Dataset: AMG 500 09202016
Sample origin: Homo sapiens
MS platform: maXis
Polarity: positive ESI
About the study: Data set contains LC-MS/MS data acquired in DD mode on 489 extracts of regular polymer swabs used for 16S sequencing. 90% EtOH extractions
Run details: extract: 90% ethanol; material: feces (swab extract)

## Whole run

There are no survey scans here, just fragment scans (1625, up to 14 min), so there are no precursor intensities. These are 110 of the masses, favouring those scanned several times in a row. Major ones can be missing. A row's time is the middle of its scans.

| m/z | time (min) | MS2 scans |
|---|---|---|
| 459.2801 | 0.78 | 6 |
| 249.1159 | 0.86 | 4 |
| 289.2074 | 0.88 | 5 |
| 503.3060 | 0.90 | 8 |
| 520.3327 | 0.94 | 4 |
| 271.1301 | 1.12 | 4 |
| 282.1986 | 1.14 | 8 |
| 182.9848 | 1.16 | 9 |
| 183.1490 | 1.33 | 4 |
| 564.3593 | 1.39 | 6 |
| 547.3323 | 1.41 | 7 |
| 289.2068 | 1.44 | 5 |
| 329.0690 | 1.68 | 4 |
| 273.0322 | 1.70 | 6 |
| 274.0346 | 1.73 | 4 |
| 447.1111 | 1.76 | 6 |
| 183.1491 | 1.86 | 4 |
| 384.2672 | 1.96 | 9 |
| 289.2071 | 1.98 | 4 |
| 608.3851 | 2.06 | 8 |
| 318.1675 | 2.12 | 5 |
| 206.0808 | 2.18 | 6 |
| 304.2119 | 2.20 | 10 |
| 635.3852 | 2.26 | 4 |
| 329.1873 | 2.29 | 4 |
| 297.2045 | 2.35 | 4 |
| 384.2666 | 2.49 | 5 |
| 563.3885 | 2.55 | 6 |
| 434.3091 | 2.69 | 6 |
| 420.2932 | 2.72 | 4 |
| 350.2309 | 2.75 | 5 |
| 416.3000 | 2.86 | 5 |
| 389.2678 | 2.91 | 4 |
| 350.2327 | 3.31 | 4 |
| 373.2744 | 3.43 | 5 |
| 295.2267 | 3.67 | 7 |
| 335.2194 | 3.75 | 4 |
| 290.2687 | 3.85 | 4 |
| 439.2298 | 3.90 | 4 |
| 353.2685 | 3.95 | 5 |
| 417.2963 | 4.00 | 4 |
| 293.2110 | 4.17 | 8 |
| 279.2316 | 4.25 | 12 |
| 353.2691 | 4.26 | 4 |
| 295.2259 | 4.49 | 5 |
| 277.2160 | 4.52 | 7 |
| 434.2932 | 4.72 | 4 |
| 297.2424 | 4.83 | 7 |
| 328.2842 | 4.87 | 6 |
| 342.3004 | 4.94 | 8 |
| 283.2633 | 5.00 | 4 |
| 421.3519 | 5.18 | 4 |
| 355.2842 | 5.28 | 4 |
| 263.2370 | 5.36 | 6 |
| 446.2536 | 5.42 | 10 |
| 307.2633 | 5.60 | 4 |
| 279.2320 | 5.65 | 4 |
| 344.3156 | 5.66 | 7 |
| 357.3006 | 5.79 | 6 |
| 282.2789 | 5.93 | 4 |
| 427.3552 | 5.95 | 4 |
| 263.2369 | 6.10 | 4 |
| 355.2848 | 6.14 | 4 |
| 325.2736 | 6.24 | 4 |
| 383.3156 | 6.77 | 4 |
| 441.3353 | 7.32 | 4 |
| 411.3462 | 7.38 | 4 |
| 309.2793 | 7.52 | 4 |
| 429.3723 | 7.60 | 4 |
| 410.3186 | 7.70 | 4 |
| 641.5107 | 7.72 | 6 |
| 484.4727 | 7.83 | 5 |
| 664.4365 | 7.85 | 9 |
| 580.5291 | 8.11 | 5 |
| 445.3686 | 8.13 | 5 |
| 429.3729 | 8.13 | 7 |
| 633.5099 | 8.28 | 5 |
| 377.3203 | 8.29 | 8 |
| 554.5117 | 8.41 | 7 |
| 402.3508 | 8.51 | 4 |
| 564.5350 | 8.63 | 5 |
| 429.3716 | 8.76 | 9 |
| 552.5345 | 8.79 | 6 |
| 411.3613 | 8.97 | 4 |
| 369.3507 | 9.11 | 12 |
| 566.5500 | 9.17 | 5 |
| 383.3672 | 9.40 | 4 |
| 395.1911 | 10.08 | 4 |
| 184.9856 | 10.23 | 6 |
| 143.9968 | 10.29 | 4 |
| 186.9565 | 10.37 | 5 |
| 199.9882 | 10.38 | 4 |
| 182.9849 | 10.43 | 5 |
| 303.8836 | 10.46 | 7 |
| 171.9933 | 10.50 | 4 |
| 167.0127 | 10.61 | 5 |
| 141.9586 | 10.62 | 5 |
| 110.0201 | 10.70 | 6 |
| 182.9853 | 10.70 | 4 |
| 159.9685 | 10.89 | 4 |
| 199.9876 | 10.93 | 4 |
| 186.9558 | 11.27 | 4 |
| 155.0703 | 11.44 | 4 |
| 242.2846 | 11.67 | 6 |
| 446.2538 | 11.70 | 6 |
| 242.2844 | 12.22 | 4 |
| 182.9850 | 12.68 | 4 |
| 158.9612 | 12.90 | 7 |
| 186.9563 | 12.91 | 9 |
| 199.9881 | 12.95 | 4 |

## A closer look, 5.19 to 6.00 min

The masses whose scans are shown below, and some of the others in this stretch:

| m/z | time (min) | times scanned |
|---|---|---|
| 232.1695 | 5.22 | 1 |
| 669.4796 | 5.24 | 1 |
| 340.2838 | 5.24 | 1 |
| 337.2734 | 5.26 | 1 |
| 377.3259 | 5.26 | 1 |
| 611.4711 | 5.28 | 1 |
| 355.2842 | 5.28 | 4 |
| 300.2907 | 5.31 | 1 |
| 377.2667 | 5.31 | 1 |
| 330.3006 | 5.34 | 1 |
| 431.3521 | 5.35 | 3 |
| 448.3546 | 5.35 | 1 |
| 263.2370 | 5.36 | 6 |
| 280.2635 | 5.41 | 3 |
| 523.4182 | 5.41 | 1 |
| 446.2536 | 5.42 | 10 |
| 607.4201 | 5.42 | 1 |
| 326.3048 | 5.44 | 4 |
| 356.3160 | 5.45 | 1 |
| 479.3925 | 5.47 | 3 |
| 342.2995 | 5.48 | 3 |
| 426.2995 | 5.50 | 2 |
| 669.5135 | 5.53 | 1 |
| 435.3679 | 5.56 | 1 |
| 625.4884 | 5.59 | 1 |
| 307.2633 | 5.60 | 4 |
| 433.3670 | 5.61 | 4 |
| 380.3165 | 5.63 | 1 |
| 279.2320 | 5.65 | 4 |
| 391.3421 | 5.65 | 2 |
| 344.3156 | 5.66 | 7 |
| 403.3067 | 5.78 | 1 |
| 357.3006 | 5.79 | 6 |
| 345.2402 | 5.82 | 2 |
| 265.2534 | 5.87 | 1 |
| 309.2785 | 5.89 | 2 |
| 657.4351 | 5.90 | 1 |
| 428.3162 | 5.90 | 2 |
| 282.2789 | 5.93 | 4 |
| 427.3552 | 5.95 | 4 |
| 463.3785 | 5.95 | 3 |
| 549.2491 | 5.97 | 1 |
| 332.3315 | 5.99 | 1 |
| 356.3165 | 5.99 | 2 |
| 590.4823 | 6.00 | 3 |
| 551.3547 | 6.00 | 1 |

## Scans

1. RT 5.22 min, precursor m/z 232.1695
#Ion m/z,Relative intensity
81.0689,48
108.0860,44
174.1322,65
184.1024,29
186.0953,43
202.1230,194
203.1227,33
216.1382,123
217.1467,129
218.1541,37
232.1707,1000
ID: C15H22NO+; most likely C15H21NO as [M+H]+. No structure assigned.
Peak formulas, by exact mass: 232.1707 C15H22NO+ precursor; 218.1541 C14H20NO+ (CH2 lost); 217.1467 C14H19NO+•; 216.1382 C14H18NO+ (CH4 lost); 202.1230 C13H16NO+ (C2H6 lost); 81.0689 C6H9+

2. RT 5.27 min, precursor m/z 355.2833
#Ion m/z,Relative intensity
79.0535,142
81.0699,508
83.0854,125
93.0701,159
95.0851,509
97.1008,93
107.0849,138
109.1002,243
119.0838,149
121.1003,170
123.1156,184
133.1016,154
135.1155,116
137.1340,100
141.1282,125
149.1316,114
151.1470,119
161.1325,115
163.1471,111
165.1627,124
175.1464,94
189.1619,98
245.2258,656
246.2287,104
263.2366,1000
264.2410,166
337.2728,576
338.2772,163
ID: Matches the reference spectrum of MG 18:2: C21H38O4, ion [M+H]+. (monoacylglycerol).
Peak formulas, by exact mass: 337.2728 C21H37O3+ (H2O lost); 263.2366 C18H31O+ (C3H8O3 lost); 245.2258 C18H29+; 165.1627 C12H21+; 163.1471 C12H19+; 161.1325 C12H17+; 151.1470 C11H19+; 149.1316 C11H17+; 141.1282 C9H17O+; 135.1155 C10H15+; 133.1016 C10H13+; 123.1156 C9H15+; 121.1003 C9H13+; 109.1002 C8H13+; 107.0849 C8H11+; 97.1008 C7H13+; 95.0851 C7H11+; 93.0701 C7H9+; 83.0854 C6H11+; 81.0699 C6H9+; 79.0535 C6H7+

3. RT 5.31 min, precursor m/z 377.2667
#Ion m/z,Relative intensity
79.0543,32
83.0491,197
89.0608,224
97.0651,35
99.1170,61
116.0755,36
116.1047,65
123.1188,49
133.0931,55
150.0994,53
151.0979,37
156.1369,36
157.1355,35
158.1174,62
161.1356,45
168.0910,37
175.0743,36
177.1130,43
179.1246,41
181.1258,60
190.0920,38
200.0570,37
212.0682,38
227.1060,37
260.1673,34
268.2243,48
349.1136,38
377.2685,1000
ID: Comes out with scan 2, and the two masses fit one molecule, C21H38O4, as [M+H]+ there and [M+Na]+ here. Going by this scan only: Fragments with one fitting formula: 99.1170 C7H15+, 97.0651 C6H9O+, 79.0543 C6H7+.

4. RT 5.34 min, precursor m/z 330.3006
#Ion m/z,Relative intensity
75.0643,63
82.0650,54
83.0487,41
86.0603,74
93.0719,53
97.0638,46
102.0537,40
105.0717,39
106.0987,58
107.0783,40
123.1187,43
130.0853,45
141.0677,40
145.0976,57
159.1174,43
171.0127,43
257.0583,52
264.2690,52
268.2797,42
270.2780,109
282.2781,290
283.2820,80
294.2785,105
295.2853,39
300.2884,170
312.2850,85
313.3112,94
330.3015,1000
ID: Best ion formula, uncertain: C19H40NO3+.
Peak formulas, by exact mass: 330.3015 C19H40NO3+ precursor; 300.2884 C18H38NO2+ (CH2O lost); 294.2785 C19H36NO+ (2 H2O lost); 282.2781 C18H36NO+ (CH4O2 lost); 270.2780 C17H36NO+ (C2H4O2 lost); 264.2690 C18H34N+; 159.1174 C12H15+; 130.0853 C6H12NO2+; 102.0537 C4H8NO2+; 97.0638 C6H9O+; 86.0603 C4H8NO+; 83.0487 C5H7O+; 82.0650 C5H8N+

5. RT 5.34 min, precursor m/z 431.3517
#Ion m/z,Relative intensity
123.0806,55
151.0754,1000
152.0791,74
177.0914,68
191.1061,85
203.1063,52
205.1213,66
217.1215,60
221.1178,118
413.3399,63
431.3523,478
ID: The ion is C28H47O3+. Likely class: Prenol lipids.
Peak formulas, by exact mass: 431.3523 C28H47O3+ precursor; 413.3399 C28H45O2+ (H2O lost); 221.1178 C13H17O3+; 217.1215 C14H17O2+; 205.1213 C13H17O2+; 203.1063 C13H15O2+; 191.1061 C12H15O2+; 177.0914 C11H13O2+; 151.0754 C9H11O2+; 123.0806 C8H11O+

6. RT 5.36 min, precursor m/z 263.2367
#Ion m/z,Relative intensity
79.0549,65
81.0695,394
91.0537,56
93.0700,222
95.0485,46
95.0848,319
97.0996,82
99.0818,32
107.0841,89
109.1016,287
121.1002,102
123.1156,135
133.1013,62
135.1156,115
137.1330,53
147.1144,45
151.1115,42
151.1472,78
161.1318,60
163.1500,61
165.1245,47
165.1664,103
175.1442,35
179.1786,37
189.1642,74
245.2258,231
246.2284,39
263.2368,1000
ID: The ion is C18H31O+. Likely class: Fatty Acyls.
Peak formulas, by exact mass: 263.2368 C18H31O+ precursor; 245.2258 C18H29+ (H2O lost); 189.1642 C14H21+ (C4H10O lost); 179.1786 C13H23+ (C5H8O lost); 161.1318 C12H17+; 151.1472 C11H19+; 151.1115 C10H15O+; 137.1330 C10H17+; 135.1156 C10H15+; 133.1013 C10H13+; 123.1156 C9H15+; 121.1002 C9H13+; 109.1016 C8H13+; 107.0841 C8H11+; 95.0848 C7H11+; 95.0485 C6H7O+; 93.0700 C7H9+; 91.0537 C7H7+; 81.0695 C6H9+; 79.0549 C6H7+

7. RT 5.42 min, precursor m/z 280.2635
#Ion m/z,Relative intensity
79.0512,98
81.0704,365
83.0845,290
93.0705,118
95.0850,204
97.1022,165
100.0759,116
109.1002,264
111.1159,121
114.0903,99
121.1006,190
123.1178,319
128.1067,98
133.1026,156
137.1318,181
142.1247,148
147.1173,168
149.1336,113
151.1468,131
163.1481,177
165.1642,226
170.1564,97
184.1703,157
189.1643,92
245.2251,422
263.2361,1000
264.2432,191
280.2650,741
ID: Probably FA 18:2 amide, C18H33NO, as [M+H]+.
Peak formulas, by exact mass: 280.2650 C18H34NO+ precursor; 263.2361 C18H31O+ (NH3 lost); 245.2251 C18H29+ (H2O + NH3 lost); 184.1703 C11H22NO+ (C7H12 lost); 165.1642 C12H21+; 163.1481 C12H19+; 151.1468 C11H19+; 147.1173 C11H15+; 137.1318 C10H17+; 128.1067 C7H14NO+; 121.1006 C9H13+; 114.0903 C6H12NO+; 111.1159 C8H15+; 109.1002 C8H13+; 100.0759 C5H10NO+; 95.0850 C7H11+; 93.0705 C7H9+; 83.0845 C6H11+; 81.0704 C6H9+

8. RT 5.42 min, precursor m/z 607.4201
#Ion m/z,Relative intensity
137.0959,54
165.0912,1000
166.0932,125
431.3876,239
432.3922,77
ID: C35H59O8+; most likely C35H58O8 as [M+H]+. No structure assigned. Likely class: Prenol lipids.
Peak formulas, by exact mass: 431.3876 C29H51O2+; 165.0912 C10H13O2+; 137.0959 C9H13O+
Chance of each structure for C35H58O8 [M+H]+: Cc1c(C)c2c(c(C)c1OC1OC(C(=O)O)C(O)C(O)C1O)CCC(C)(CCCC(C)CCCC(C)CCCC(C)C)O2 (in silico) 0.20; none of these 0.80

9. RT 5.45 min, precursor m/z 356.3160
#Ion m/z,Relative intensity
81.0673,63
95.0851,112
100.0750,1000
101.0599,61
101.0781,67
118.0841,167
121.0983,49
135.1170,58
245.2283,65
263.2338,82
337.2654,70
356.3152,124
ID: C21H42NO3+; most likely C21H41NO3 as [M+H]+. No structure assigned.
Peak formulas, by exact mass: 356.3152 C21H42NO3+ precursor; 135.1170 C10H15+; 101.0599 C5H9O2+; 100.0750 C5H10NO+; 95.0851 C7H11+

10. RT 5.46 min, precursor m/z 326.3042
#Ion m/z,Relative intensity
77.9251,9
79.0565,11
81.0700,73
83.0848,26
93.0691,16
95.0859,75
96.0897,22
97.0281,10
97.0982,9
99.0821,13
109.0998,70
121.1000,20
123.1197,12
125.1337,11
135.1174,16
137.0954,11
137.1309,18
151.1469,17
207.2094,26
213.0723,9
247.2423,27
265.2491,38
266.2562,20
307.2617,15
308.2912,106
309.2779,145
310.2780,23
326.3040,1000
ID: The ion is C20H40NO2+. Likely class: Organonitrogen compounds.
Peak formulas, by exact mass: 326.3040 C20H40NO2+ precursor; 309.2779 C20H37O2+ (NH3 lost); 247.2423 C18H31+; 207.2094 C15H27+; 151.1469 C11H19+; 137.0954 C9H13O+; 135.1174 C10H15+; 121.1000 C9H13+; 109.0998 C8H13+; 97.0281 C5H5O2+; 95.0859 C7H11+; 93.0691 C7H9+; 83.0848 C6H11+; 81.0700 C6H9+

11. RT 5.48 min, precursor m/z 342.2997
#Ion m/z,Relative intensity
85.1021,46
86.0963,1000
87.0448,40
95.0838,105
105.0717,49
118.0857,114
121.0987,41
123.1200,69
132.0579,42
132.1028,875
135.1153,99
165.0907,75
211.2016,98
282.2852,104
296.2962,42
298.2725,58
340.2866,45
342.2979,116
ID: [M+H]+ of C20H39NO3; a weak lead is Leu-C14:0, CCCCCCCCCCCCCC(=O)NC(CC(C)C)C(=O)O or something close to it. A better scan would help confirm this.
Peak formulas, by exact mass: 342.2979 C20H40NO3+ precursor; 298.2725 C18H36NO2+ (C2H4O lost); 296.2962 C19H38NO+ (CH2O2 lost); 165.0907 C10H13O2+; 118.0857 C5H12NO2+; 87.0448 C4H7O2+; 86.0963 C5H12N+
Chance of each structure for C20H39NO3 [M+H]+: Leu-C14:0, CCCCCCCCCCCCCC(=O)NC(CC(C)C)C(=O)O 0.10; 3-methyl-2-(tetradecanoylamino)pentanoic acid, CCCCCCCCCCCCCC(=O)NC(C(=O)O)C(C)CC 0.07; 2-(tetradecanoylamino)hexanoic acid, CCCCCCCCCCCCCC(=O)NC(CCCC)C(=O)O 0.04; none of these 0.79

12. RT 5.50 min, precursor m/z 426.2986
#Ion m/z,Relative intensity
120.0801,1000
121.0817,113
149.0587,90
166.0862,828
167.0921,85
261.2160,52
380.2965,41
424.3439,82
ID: C27H40NO3+; most likely C27H39NO3 as [M+H]+. No structure assigned. Likely class: Carboxylic acids and derivatives.
Peak formulas, by exact mass: 380.2965 C26H38NO+ (CH2O2 lost); 166.0862 C9H12NO2+; 149.0587 C9H9O2+; 120.0801 C8H10N+

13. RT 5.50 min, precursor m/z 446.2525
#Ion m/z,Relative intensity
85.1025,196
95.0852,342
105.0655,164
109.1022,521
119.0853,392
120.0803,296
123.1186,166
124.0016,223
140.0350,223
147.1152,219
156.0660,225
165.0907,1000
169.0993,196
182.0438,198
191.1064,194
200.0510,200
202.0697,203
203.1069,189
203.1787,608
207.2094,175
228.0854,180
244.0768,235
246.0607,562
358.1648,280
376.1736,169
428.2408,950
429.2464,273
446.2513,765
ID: [M+H]+ of C25H35NO6, probably CC=C(C)C1C=CC2CC(C)CC(C)C2C1C(O)=C1C(=O)NC(CC(C)(O)C(=O)O)C1=O.
Peak formulas, by exact mass: 446.2513 C25H36NO6+ precursor; 428.2408 C25H34NO5+ (H2O lost); 376.1736 C20H26NO6+ (C5H10 lost); 358.1648 C20H24NO5+ (C5H12O lost); 244.0768 C17H10NO+; 228.0854 C10H14NO5+; 207.2094 C15H27+; 203.1787 C15H23+; 203.1069 C13H15O2+; 202.0697 C8H12NO5+; 191.1064 C12H15O2+; 182.0438 C8H8NO4+; 165.0907 C10H13O2+; 156.0660 C7H10NO3+; 140.0350 C6H6NO3+; 120.0803 C8H10N+; 119.0853 C9H11+; 95.0852 C7H11+
Chance of each structure for C25H35NO6 [M+H]+: CC=C(C)C1C=CC2CC(C)CC(C)C2C1C(O)=C1C(=O)NC(CC(C)(O)C(=O)O)C1=O 0.79; CC=C(C)C=CC=CCC(C)CC(C)C=CC(O)=C1C(=O)NC(CC(C)(O)C(=O)O)C1=O 0.13; none of these 0.08

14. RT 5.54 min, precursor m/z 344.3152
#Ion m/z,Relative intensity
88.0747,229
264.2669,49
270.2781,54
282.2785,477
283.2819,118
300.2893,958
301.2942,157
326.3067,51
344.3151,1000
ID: C20H42NO3+; most likely C20H41NO3 as [M+H]+. No structure assigned.
Peak formulas, by exact mass: 344.3151 C20H42NO3+ precursor; 326.3067 C20H40NO2+ (H2O lost); 300.2893 C18H38NO2+ (C2H4O lost); 282.2785 C18H36NO+ (C2H6O2 lost); 270.2781 C17H36NO+ (C3H6O2 lost); 264.2669 C18H34N+; 88.0747 C4H10NO+
Chance of each structure for C20H41NO3 [M+H]+: 4-(hydroxymethyl)-2-methyl-6-tetradecyl-1,3-oxazinan-5-ol, CCCCCCCCCCCCCCC1OC(C)NC(CO)C1O 0.10; none of these 0.90

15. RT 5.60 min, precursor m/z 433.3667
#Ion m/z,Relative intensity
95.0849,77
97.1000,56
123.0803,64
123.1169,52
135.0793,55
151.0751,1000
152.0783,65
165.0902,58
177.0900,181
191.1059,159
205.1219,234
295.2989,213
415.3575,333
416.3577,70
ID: Best ion formula, uncertain: C28H49O3+. Likely class: Prenol lipids.
Peak formulas, by exact mass: 415.3575 C28H47O2+ (H2O lost); 295.2989 C20H39O+; 205.1219 C13H17O2+; 191.1059 C12H15O2+; 177.0900 C11H13O2+; 165.0902 C10H13O2+; 151.0751 C9H11O2+; 135.0793 C9H11O+; 123.1169 C9H15+; 123.0803 C8H11O+; 97.1000 C7H13+; 95.0849 C7H11+

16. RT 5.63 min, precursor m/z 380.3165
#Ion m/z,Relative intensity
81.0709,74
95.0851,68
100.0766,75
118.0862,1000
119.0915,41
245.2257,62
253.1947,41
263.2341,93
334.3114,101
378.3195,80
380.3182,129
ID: C23H42NO3+; most likely C23H41NO3 as [M+H]+. No structure assigned. Likely class: Carboxylic acids and derivatives.
Peak formulas, by exact mass: 380.3182 C23H42NO3+ precursor; 334.3114 C22H40NO+ (CH2O2 lost); 245.2257 C18H29+; 118.0862 C5H12NO2+; 100.0766 C5H10NO+; 95.0851 C7H11+

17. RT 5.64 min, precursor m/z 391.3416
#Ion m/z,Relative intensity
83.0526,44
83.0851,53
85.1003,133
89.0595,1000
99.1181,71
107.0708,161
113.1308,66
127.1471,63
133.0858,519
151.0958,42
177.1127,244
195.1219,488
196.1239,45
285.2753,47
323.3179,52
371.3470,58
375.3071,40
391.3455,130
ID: C22H47O5+; most likely C22H46O5 as [M+H]+. No structure assigned. Likely class: Organooxygen compounds.
Peak formulas, by exact mass: 391.3455 C22H47O5+ precursor; 375.3071 C21H43O5+ (CH4 lost); 195.1219 C8H19O5+; 151.0958 C6H15O4+; 127.1471 C9H19+; 107.0708 C4H11O3+; 85.1003 C6H13+; 83.0851 C6H11+
Chance of each structure for C22H46O5 [M+H]+: 2-[2-[2-(2-tetradecoxyethoxy)ethoxy]ethoxy]ethanol, CCCCCCCCCCCCCCOCCOCCOCCOCCO 0.48; none of these 0.52

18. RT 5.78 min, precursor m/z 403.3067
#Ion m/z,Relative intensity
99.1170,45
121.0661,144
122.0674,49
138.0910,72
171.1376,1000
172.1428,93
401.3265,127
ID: Formula candidates: C23H39N4O2+ 0.15.

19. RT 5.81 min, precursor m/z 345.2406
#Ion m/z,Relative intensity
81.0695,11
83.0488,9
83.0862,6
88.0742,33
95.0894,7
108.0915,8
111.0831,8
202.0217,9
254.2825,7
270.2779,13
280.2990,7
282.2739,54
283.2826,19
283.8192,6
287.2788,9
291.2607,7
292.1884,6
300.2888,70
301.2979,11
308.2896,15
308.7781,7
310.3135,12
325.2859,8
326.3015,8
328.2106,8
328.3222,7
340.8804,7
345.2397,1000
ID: Fragments with one fitting formula: 83.0862 C6H11+, 81.0695 C6H9+.

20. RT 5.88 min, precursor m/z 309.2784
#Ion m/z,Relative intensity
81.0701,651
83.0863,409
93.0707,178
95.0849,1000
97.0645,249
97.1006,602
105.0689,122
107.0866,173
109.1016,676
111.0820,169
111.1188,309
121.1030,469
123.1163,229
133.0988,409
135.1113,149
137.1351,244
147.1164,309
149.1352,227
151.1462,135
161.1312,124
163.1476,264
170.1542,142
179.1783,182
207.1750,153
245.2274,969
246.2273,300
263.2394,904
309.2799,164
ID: Probably FA 18:2 ethyl ester, C20H36O2, as [M+H]+.
Peak formulas, by exact mass: 309.2799 C20H37O2+ precursor; 245.2274 C18H29+; 207.1750 C14H23O+; 179.1783 C13H23+; 163.1476 C12H19+; 161.1312 C12H17+; 147.1164 C11H15+; 123.1163 C9H15+; 109.1016 C8H13+; 105.0689 C8H9+; 97.1006 C7H13+; 97.0645 C6H9O+; 95.0849 C7H11+; 93.0707 C7H9+; 83.0863 C6H11+; 81.0701 C6H9+

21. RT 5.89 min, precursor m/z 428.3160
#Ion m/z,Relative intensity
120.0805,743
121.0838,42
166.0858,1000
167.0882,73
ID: C27H42NO3+; most likely C27H41NO3 as [M+H]+. No structure assigned. Likely class: Carboxylic acids and derivatives.
Peak formulas, by exact mass: 166.0858 C9H12NO2+; 120.0805 C8H10N+

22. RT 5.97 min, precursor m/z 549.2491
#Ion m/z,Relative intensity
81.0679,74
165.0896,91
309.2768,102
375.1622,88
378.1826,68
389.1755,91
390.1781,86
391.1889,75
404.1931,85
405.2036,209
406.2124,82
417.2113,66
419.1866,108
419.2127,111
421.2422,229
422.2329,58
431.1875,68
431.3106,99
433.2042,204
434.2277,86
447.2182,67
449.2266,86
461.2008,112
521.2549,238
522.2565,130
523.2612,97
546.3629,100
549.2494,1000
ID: Mass differences fit CO to 521.2549.

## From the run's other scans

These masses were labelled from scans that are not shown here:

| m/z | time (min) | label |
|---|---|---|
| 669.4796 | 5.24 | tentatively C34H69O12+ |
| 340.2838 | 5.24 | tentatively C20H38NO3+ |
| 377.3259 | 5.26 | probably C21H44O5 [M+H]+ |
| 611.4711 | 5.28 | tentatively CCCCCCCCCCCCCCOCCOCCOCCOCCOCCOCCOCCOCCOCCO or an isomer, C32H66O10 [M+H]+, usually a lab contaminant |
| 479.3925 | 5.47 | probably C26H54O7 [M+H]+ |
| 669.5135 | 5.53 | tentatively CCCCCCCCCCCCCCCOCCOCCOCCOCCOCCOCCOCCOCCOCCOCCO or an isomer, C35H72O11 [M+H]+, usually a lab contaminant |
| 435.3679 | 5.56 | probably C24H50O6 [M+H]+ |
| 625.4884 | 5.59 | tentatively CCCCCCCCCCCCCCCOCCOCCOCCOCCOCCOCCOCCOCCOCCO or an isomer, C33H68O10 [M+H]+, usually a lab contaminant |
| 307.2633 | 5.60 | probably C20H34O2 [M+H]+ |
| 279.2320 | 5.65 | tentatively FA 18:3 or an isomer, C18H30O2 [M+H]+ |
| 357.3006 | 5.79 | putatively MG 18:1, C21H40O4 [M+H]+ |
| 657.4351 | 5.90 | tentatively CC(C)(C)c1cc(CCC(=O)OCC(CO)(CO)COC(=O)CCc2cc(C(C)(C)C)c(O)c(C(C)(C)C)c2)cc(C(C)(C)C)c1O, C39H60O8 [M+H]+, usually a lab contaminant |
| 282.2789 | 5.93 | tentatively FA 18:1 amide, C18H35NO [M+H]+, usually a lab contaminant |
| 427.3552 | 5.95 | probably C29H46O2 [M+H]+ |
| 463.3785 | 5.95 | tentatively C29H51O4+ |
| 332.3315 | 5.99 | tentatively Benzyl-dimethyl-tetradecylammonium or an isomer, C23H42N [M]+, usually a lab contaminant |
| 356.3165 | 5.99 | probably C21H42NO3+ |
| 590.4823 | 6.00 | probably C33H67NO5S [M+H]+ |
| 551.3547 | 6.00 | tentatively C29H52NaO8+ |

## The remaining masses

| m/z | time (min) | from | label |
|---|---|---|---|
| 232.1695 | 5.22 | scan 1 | probably C15H21NO [M+H]+ |
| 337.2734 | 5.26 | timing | probably [M+H-H2O]+ of the molecule that gives 355.2842 (putatively MG 18:2) |
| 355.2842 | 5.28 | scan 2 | putatively MG 18:2, C21H38O4 [M+H]+ |
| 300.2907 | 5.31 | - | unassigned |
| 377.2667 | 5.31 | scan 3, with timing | probably [M+Na]+ of the molecule that gives 355.2842 (putatively MG 18:2) |
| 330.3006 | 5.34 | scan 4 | tentatively C19H40NO3+ |
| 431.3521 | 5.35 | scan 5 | C28H47O3+ |
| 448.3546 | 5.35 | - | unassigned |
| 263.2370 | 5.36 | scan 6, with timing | probably [M+H-NH3]+ of the molecule that gives 280.2635 (likely FA 18:2 amide) |
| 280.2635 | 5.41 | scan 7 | likely FA 18:2 amide, C18H33NO [M+H]+ |
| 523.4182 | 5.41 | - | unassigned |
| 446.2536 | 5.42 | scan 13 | likely CC=C(C)C1C=CC2CC(C)CC(C)C2C1C(O)=C1C(=O)NC(CC(C)(O)C(=O)O)C1=O, C25H35NO6 [M+H]+ |
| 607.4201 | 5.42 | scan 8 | probably C35H58O8 [M+H]+ |
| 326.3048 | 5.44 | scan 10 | C20H40NO2+ |
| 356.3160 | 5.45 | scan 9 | probably C21H41NO3 [M+H]+ |
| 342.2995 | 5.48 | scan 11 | tentatively Leu-C14:0 or an isomer, C20H39NO3 [M+H]+ |
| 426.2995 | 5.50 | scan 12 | probably C27H39NO3 [M+H]+ |
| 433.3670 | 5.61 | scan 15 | tentatively C28H49O3+ |
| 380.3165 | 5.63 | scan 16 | probably C23H41NO3 [M+H]+ |
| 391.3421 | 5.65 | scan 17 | probably C22H46O5 [M+H]+ |
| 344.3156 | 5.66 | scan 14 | probably C20H41NO3 [M+H]+ |
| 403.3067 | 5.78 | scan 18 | unassigned |
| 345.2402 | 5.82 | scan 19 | unassigned |
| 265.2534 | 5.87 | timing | probably [M+H-NH3]+ of the molecule that gives 282.2789 (tentatively FA 18:1 amide), usually a lab contaminant |
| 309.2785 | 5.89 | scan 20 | likely FA 18:2 ethyl ester, C20H36O2 [M+H]+ |
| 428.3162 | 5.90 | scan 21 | probably C27H41NO3 [M+H]+ |
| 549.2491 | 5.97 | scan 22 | unassigned |

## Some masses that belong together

- At 5.28 min, 3 masses probably come from one molecule, putatively MG 18:2 (C21H38O4): 355.2842 [M+H]+, 377.2667 [M+Na]+ and 337.2734 [M+H-H2O]+.
- At 5.41 min, 2 masses probably come from one molecule, likely FA 18:2 amide (C18H33NO): 280.2635 [M+H]+ and 263.2370 [M+H-NH3]+.
- At 5.93 min, 2 masses probably come from one molecule, tentatively FA 18:1 amide (C18H35NO), usually a lab contaminant: 282.2789 [M+H]+ and 265.2534 [M+H-NH3]+.